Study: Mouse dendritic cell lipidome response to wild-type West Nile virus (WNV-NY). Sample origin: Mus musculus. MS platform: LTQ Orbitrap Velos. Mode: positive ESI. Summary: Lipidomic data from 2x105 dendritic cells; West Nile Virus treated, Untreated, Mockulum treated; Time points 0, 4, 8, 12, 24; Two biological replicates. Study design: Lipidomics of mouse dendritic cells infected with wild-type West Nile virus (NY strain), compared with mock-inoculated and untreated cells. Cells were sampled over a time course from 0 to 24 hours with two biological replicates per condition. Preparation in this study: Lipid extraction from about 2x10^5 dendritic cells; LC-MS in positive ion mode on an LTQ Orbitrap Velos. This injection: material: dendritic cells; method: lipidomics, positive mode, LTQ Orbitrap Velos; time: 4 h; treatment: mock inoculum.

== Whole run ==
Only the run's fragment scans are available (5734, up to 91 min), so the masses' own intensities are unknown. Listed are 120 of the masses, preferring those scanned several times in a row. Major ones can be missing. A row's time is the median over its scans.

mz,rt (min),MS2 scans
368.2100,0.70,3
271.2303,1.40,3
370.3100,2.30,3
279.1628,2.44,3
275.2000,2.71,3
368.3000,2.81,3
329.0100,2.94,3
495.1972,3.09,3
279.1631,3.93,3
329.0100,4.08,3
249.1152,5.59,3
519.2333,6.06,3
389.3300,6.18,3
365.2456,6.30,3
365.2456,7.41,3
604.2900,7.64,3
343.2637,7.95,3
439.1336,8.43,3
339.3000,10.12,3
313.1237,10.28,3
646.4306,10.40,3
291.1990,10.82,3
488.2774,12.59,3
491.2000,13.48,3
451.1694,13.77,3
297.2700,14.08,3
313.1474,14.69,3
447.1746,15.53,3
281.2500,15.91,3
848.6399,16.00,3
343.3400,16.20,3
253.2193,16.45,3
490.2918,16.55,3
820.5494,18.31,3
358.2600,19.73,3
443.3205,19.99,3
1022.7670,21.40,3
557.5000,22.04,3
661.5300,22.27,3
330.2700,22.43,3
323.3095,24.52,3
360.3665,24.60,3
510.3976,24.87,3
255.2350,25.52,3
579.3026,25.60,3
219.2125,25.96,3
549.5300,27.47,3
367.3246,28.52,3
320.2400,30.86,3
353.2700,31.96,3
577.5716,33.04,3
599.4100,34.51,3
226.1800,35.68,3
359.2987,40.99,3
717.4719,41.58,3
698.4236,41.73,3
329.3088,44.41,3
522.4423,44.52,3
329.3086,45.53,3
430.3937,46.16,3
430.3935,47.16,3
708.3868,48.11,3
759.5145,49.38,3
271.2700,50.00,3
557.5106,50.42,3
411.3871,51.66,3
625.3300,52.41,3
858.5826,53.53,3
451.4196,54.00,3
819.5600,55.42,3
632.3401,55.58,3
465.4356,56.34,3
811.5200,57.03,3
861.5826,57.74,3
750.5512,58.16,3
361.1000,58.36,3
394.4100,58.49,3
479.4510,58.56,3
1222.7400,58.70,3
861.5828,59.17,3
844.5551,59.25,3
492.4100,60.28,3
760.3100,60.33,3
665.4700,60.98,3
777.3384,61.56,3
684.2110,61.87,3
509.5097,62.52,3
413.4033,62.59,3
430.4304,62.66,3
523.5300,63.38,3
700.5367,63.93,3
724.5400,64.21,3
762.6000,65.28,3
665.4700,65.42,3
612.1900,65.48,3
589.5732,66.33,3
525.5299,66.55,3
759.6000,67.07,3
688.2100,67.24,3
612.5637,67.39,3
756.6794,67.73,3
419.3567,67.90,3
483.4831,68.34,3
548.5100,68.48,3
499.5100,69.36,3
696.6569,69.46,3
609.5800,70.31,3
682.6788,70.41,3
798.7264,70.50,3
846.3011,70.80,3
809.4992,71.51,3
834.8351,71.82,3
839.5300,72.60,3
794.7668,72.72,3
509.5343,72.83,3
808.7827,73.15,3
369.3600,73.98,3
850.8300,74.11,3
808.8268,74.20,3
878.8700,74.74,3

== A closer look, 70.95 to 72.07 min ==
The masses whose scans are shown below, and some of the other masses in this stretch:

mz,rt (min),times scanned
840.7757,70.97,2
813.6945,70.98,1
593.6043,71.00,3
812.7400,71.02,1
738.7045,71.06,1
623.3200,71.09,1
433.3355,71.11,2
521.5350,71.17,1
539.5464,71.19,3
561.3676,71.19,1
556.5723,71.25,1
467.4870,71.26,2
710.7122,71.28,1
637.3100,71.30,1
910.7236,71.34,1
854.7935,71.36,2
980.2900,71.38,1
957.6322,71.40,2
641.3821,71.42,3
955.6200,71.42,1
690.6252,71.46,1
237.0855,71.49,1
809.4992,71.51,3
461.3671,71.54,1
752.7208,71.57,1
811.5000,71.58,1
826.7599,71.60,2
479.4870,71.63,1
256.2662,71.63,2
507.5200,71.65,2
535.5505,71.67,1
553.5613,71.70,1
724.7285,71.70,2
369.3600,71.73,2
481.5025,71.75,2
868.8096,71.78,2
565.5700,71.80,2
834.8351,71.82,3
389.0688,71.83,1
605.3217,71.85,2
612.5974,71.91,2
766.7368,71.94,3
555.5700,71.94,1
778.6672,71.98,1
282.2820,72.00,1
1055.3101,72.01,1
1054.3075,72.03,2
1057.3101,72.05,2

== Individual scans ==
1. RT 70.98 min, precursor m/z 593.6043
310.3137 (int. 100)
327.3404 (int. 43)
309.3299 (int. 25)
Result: [M+H]+ of C38H76N2O2; probably CCCCCCCCCCCCCCCCCC(=O)NCCNC(=O)CCCCCCCCCCCCCCCCC or a near isomer. Class: Fatty Acyls.
Annotated peaks:
  m/z 309.3299 C20H41N2+
  m/z 310.3137 C20H40NO+
  m/z 327.3404 C20H43N2O+

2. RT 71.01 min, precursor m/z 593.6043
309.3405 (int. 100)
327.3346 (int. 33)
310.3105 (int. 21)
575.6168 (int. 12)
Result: [M+H]+ of C38H76N2O2; a weak lead is CCCCCCCCCCCCCCCCCC(=O)NCCNC(=O)CCCCCCCCCCCCCCCCC or something close to it. Class: Fatty Acyls.

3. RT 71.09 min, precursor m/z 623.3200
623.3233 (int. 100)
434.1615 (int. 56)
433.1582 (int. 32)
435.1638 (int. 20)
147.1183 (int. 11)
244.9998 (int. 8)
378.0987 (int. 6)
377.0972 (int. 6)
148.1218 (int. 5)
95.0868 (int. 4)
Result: Fragments with one fitting formula: 147.1183 C11H15+, 95.0868 C7H11+.

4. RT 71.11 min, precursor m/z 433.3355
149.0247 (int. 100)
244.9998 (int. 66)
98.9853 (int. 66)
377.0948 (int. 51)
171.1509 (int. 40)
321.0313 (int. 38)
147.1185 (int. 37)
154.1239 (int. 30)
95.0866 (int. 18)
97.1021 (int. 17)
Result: Fragments with one fitting formula: 147.1185 C11H15+, 97.1021 C7H13+, 95.0866 C7H11+.

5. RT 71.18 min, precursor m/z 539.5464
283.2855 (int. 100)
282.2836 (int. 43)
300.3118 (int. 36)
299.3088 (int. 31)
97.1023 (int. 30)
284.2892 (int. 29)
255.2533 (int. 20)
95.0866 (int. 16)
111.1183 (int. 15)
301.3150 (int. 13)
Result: Best ion formula, uncertain: C35H71O3+. A better scan would help confirm this.

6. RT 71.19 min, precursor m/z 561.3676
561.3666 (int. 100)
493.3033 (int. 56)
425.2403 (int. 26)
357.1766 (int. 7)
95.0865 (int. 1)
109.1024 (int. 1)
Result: Losses from the precursor: C5H8 to 493.3033.

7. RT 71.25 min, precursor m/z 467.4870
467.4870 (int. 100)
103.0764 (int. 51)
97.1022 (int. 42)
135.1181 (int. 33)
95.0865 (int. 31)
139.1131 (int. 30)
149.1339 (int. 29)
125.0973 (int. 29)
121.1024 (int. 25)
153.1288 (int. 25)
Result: C31H63O2+; most likely C31H62O2 as [M+H]+. No structure assigned. Class: Fatty Acyls.
Chance of each structure for C31H62O2 [M+H]+:
  0.12 Methyl triacontanoate, CCCCCCCCCCCCCCCCCCCCCCCCCCCCCC(=O)OC
  0.88 not listed
Annotated peaks:
  m/z 95.0865 C7H11+
  m/z 97.1022 C7H13+
  m/z 103.0764 C5H11O2+
  m/z 121.1024 C9H13+
  m/z 125.0973 C8H13O+
  m/z 135.1181 C10H15+
  m/z 139.1131 C9H15O+
  m/z 149.1339 C11H17+
  m/z 153.1288 C10H17O+
  m/z 467.4870 C31H63O2+ precursor

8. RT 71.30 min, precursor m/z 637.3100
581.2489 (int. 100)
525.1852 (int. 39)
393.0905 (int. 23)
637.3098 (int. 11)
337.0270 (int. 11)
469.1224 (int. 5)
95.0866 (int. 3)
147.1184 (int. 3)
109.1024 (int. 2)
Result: Losses from the precursor: C4H8 to 581.2489. Candidate ion formulas, none certain: C27H50NaO15+, score 0.11.

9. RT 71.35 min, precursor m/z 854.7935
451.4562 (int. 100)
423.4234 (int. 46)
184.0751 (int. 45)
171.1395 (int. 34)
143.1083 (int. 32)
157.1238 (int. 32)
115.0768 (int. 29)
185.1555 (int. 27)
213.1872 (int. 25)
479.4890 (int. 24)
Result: Unknown.

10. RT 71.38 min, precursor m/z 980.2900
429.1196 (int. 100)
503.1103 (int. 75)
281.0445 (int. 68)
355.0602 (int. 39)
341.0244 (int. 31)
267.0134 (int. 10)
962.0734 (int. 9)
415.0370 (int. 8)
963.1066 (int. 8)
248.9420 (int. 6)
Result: Reads as siloxane background ion. A better scan would help confirm this.

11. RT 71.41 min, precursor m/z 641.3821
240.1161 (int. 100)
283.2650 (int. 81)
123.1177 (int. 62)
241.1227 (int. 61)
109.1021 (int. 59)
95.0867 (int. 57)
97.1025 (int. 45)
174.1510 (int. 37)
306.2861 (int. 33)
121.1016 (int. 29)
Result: Fragments with one fitting formula: 123.1177 C9H15+, 109.1021 C8H13+, 97.1025 C7H13+, 95.0867 C7H11+.

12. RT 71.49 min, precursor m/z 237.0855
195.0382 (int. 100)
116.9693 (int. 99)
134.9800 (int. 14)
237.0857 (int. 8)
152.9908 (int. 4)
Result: Probably not a sample metabolite as such: calcium adduct ion, CaC8H21O3S+.

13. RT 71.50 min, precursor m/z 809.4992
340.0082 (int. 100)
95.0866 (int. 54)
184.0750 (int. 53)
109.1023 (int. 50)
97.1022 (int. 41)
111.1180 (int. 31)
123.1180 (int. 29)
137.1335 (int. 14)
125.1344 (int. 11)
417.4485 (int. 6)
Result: Fragments with one fitting formula: 137.1335 C10H17+, 125.1344 C9H17+, 123.1180 C9H15+, 111.1180 C8H15+, 109.1023 C8H13+, 97.1022 C7H13+, 95.0866 C7H11+.

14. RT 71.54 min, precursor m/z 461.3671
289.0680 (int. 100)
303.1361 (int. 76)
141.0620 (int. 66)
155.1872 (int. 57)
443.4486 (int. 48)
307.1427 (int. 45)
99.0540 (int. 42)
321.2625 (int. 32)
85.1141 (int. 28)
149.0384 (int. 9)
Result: Best ion formula, uncertain: C29H49O4+. A better scan would help confirm this. Some main peaks are unassigned, so the spectrum may be mixed.

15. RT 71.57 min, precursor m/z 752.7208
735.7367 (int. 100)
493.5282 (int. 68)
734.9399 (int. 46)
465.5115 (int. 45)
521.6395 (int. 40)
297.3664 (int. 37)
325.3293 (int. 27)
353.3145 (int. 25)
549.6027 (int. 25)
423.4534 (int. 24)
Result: Best ion formula, uncertain: C47H94NO5+. Some main peaks are unassigned, so the spectrum may be mixed.

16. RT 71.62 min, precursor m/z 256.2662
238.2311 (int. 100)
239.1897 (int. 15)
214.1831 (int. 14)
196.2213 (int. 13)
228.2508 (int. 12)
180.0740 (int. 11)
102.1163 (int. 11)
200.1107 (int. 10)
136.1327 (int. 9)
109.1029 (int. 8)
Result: Best ion formula, uncertain: C16H34NO+.
Annotated peaks:
  m/z 109.1029 C8H13+

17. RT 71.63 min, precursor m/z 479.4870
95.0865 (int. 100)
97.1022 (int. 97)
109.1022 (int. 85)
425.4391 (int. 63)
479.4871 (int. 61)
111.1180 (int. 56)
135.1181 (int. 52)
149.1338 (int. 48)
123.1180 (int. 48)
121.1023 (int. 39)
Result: Best ion formula, uncertain: C32H63O2+.
Annotated peaks:
  m/z 95.0865 C7H11+
  m/z 97.1022 C7H13+
  m/z 109.1022 C8H13+
  m/z 111.1180 C8H15+
  m/z 121.1023 C9H13+
  m/z 123.1180 C9H15+
  m/z 135.1181 C10H15+
  m/z 149.1338 C11H17+
  m/z 425.4391 C28H57O2+
  m/z 479.4871 C32H63O2+ precursor

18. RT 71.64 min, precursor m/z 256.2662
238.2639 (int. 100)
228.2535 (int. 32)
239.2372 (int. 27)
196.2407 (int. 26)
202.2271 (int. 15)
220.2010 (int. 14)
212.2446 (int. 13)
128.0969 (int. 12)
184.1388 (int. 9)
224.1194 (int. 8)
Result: Best ion formula, uncertain: C16H34NO+. Some main peaks are unassigned, so the spectrum may be mixed.

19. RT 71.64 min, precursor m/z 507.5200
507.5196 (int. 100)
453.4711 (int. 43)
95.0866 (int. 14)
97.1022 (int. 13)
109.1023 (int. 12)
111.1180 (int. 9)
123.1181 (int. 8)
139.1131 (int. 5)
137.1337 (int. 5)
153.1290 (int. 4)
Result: Best ion formula, uncertain: C34H67O2+.
Annotated peaks:
  m/z 95.0866 C7H11+
  m/z 97.1022 C7H13+
  m/z 109.1023 C8H13+
  m/z 111.1180 C8H15+
  m/z 123.1181 C9H15+
  m/z 137.1337 C10H17+
  m/z 139.1131 C9H15O+
  m/z 153.1290 C10H17O+
  m/z 453.4711 C30H61O2+
  m/z 507.5196 C34H67O2+ precursor

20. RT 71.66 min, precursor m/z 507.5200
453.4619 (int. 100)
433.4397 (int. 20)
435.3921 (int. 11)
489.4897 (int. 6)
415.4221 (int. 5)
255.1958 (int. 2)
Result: Best ion formula, uncertain: C34H67O2+. A better scan would help confirm this. Some main peaks are unassigned, so the spectrum may be mixed.

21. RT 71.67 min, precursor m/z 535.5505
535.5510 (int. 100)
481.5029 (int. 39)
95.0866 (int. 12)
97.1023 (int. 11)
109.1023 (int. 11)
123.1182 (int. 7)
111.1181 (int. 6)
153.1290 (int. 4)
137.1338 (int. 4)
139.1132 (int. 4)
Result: Best ion formula, uncertain: C36H71O2+. A better scan would help confirm this.
Chance of each structure for C36H70O2 [M+H]+:
  0.04 octadecyl octadec-10-enoate, CCCCCCCC=CCCCCCCCCC(=O)OCCCCCCCCCCCCCCCCCC
  0.03 tetradecyl (Z)-docos-13-enoate, CCCCCCCCC=CCCCCCCCCCCCC(=O)OCCCCCCCCCCCCCC
  0.03 [(Z)-docos-13-enyl] tetradecanoate, CCCCCCCCC=CCCCCCCCCCCCCOC(=O)CCCCCCCCCCCCC
  0.90 not listed
Annotated peaks:
  m/z 95.0866 C7H11+
  m/z 97.1023 C7H13+
  m/z 109.1023 C8H13+
  m/z 111.1181 C8H15+
  m/z 123.1182 C9H15+
  m/z 137.1338 C10H17+
  m/z 139.1132 C9H15O+
  m/z 153.1290 C10H17O+
  m/z 481.5029 C32H65O2+
  m/z 535.5510 C36H71O2+ precursor

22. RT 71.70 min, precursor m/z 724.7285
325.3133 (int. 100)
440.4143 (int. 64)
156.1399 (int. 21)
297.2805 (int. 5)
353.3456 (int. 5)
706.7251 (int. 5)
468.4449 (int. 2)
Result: Candidate ion formulas, none certain: C46H94NO4+, score 0.47.

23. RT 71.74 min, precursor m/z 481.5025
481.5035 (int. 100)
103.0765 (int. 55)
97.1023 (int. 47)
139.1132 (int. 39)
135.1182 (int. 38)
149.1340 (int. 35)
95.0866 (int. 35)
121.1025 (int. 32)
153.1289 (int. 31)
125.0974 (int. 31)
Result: [M+H]+ of C32H64O2; a weak lead is Methyl hentriacontanoate, CCCCCCCCCCCCCCCCCCCCCCCCCCCCCCC(=O)OC or something close to it. Class: Fatty Acyls.
Chance of each structure for C32H64O2 [M+H]+:
  0.21 Methyl hentriacontanoate, CCCCCCCCCCCCCCCCCCCCCCCCCCCCCCC(=O)OC
  0.05 ethyl triacontanoate, CCCCCCCCCCCCCCCCCCCCCCCCCCCCCC(=O)OCC
  0.04 hexyl hexacosanoate, CCCCCCCCCCCCCCCCCCCCCCCCCC(=O)OCCCCCC
  0.70 not listed
Annotated peaks:
  m/z 95.0866 C7H11+
  m/z 97.1023 C7H13+
  m/z 103.0765 C5H11O2+
  m/z 121.1025 C9H13+
  m/z 125.0974 C8H13O+
  m/z 135.1182 C10H15+
  m/z 139.1132 C9H15O+
  m/z 149.1340 C11H17+
  m/z 153.1289 C10H17O+
  m/z 481.5035 C32H65O2+ precursor

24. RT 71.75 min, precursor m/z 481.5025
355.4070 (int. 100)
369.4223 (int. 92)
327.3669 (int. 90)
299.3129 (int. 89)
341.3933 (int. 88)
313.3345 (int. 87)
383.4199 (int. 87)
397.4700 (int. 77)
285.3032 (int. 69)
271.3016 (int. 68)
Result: Best ion formula, uncertain: C32H65O2+. A better scan would help confirm this. Some main peaks are unassigned, so the spectrum may be mixed.

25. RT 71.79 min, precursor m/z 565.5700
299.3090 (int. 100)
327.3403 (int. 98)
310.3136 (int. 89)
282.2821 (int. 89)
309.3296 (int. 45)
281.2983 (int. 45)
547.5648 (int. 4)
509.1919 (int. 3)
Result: [M+H]+ of C36H72N2O2; probably N-[2-(hexadecanoylamino)ethyl]octadecanamide, CCCCCCCCCCCCCCCCCC(=O)NCCNC(=O)CCCCCCCCCCCCCCC or a near isomer.
Annotated peaks:
  m/z 281.2983 C18H37N2+
  m/z 282.2821 C18H36NO+
  m/z 299.3090 C18H39N2O+
  m/z 309.3296 C20H41N2+
  m/z 310.3136 C20H40NO+
  m/z 327.3403 C20H43N2O+

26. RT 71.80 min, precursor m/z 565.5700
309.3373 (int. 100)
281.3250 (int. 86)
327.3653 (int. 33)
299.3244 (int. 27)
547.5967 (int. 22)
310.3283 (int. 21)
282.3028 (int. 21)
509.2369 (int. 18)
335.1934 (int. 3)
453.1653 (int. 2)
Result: Composition C36H73N2O2+; not identified further. A better scan would help confirm this.

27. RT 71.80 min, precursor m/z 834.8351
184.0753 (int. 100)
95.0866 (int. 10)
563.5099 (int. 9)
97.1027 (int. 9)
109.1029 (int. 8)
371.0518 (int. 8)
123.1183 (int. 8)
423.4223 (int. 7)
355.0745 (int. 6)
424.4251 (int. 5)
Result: Fragments with one fitting formula: 123.1183 C9H15+, 109.1029 C8H13+, 97.1027 C7H13+, 95.0866 C7H11+.

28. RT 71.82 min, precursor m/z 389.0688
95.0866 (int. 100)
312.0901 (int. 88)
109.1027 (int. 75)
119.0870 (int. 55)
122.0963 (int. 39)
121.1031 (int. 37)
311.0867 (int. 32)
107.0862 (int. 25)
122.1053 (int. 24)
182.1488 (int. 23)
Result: Fragments with one fitting formula: 121.1031 C9H13+, 119.0870 C9H11+, 109.1027 C8H13+, 107.0862 C8H11+, 95.0866 C7H11+.

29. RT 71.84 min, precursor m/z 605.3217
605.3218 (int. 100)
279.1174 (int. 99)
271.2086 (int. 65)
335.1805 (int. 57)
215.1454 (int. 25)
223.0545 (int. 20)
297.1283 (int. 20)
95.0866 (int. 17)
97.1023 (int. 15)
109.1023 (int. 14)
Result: [M+H]+ of C33H50O6P2; probably Bis (2,4-di-tert-butylphenyl) pentaerythritol diphosphite, CC(C)(C)c1ccc(OP2OCC3(CO2)COP(Oc2ccc(C(C)(C)C)cc2C(C)(C)C)OC3)c(C(C)(C)C)c1 or a near isomer. Class: Benzene and substituted derivatives.
Chance of each structure for C33H50O6P2 [M+H]+:
  0.37 Bis (2,4-di-tert-butylphenyl) pentaerythritol diphosphite, CC(C)(C)c1ccc(OP2OCC3(CO2)COP(Oc2ccc(C(C)(C)C)cc2C(C)(C)C)OC3)c(C(C)(C)C)c1
  0.63 not listed
Annotated peaks:
  m/z 95.0866 C7H11+
  m/z 97.1023 C7H13+
  m/z 109.1023 C8H13+
  m/z 215.1454 C15H19O+
  m/z 223.0545 C11H12O3P+
  m/z 271.2086 C19H27O+
  m/z 279.1174 C15H20O3P+
  m/z 605.3218 C33H51O6P2+ precursor

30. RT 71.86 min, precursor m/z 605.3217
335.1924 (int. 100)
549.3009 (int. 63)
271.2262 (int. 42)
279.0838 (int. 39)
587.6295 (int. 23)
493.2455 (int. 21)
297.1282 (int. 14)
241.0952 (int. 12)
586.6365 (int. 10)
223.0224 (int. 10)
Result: Composition C33H51O6P2+; not identified further. A better scan would help confirm this.

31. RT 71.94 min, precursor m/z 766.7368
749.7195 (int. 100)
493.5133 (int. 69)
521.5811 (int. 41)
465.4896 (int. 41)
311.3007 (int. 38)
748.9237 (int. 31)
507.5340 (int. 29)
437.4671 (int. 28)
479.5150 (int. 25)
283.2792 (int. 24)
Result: Best ion formula, uncertain: C48H96NO5+.

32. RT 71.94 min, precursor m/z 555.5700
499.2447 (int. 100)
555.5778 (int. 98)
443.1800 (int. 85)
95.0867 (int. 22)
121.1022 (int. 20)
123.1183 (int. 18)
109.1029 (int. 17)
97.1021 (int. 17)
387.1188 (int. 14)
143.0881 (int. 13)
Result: Fragments with one fitting formula: 143.0881 C11H11+, 123.1183 C9H15+, 121.1022 C9H13+, 109.1029 C8H13+, 97.1021 C7H13+, 95.0867 C7H11+.

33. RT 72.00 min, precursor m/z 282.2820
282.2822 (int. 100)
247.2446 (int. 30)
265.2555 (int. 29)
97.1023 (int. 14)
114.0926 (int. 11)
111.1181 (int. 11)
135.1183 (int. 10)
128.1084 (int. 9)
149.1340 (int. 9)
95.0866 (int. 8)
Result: Tentatively the lipid FA 18:1 amide (C18H35NO, [M+H]+).
Annotated peaks:
  m/z 95.0866 C7H11+
  m/z 97.1023 C7H13+
  m/z 111.1181 C8H15+
  m/z 114.0926 C6H12NO+
  m/z 128.1084 C7H14NO+
  m/z 135.1183 C10H15+
  m/z 149.1340 C11H17+
  m/z 247.2446 C18H31+
  m/z 265.2555 C18H33O+
  m/z 282.2822 C18H36NO+ precursor

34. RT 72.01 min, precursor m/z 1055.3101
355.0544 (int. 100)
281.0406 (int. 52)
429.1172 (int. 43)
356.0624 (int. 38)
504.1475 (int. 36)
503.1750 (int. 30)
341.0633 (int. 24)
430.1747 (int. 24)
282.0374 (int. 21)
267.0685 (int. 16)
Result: Reads as siloxane background ion. A better scan would help confirm this.

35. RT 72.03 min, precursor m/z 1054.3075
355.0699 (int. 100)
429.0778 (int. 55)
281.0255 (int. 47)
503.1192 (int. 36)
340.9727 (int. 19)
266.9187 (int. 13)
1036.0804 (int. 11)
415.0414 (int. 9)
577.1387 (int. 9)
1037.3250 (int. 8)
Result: Reads as siloxane background ion. A better scan would help confirm this.

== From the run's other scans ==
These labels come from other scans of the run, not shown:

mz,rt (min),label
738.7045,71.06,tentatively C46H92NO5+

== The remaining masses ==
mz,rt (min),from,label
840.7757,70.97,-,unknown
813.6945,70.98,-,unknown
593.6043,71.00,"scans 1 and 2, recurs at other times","likely CCCCCCCCCCCCCCCCCC(=O)NCCNC(=O)CCCCCCCCCCCCCCCCC or an isomer, C38H76N2O2 [M+H]+, usually a lab contaminant (perhaps background, or a peak's tail)"
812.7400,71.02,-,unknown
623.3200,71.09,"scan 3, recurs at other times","unknown (perhaps background, or a peak's tail)"
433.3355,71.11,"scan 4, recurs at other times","unknown (perhaps background, or a peak's tail)"
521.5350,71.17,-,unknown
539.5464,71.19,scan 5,tentatively C35H71O3+
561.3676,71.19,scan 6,unknown
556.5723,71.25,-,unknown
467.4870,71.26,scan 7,probably C31H62O2 [M+H]+
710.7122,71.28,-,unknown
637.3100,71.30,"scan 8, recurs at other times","unknown (perhaps background, or a peak's tail)"
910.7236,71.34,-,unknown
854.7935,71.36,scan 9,unknown
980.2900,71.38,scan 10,probably a siloxane background ion
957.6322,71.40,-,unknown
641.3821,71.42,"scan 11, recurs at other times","unknown (perhaps background, or a peak's tail)"
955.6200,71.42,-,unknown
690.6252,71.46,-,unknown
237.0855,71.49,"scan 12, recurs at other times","probably a calcium adduct ion (perhaps background, or a peak's tail)"
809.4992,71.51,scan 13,unknown
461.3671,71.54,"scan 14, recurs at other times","tentatively C29H49O4+ (the spectrum may be mixed) (perhaps background, or a peak's tail)"
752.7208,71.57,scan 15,tentatively C47H94NO5+ (the spectrum may be mixed)
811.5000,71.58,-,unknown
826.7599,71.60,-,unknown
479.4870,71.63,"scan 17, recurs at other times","tentatively C32H63O2+ (perhaps background, or a peak's tail)"
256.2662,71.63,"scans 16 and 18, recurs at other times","tentatively C16H34NO+ (perhaps background, or a peak's tail)"
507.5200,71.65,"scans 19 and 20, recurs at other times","tentatively C34H67O2+ (perhaps background, or a peak's tail)"
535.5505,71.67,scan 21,tentatively C36H71O2+
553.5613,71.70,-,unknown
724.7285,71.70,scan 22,unknown
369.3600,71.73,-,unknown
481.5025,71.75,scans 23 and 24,"tentatively Methyl hentriacontanoate or an isomer, C32H64O2 [M+H]+"
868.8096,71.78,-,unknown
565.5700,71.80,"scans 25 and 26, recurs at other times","likely N-[2-(hexadecanoylamino)ethyl]octadecanamide or an isomer, C36H72N2O2 [M+H]+, usually a lab contaminant (perhaps background, or a peak's tail)"
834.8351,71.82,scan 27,unknown
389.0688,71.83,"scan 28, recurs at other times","unknown (perhaps background, or a peak's tail)"
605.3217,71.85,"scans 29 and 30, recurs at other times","likely Bis (2,4-di-tert-butylphenyl) pentaerythritol diphosphite or an isomer, C33H50O6P2 [M+H]+, usually a lab contaminant (perhaps background, or a peak's tail)"
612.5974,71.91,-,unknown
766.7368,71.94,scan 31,tentatively C48H96NO5+
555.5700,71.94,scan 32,unknown
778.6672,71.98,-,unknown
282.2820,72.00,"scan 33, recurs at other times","tentatively FA 18:1 amide, C18H35NO [M+H]+, usually a lab contaminant (perhaps background, or a peak's tail)"
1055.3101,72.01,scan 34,probably a siloxane background ion
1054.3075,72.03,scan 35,probably a siloxane background ion
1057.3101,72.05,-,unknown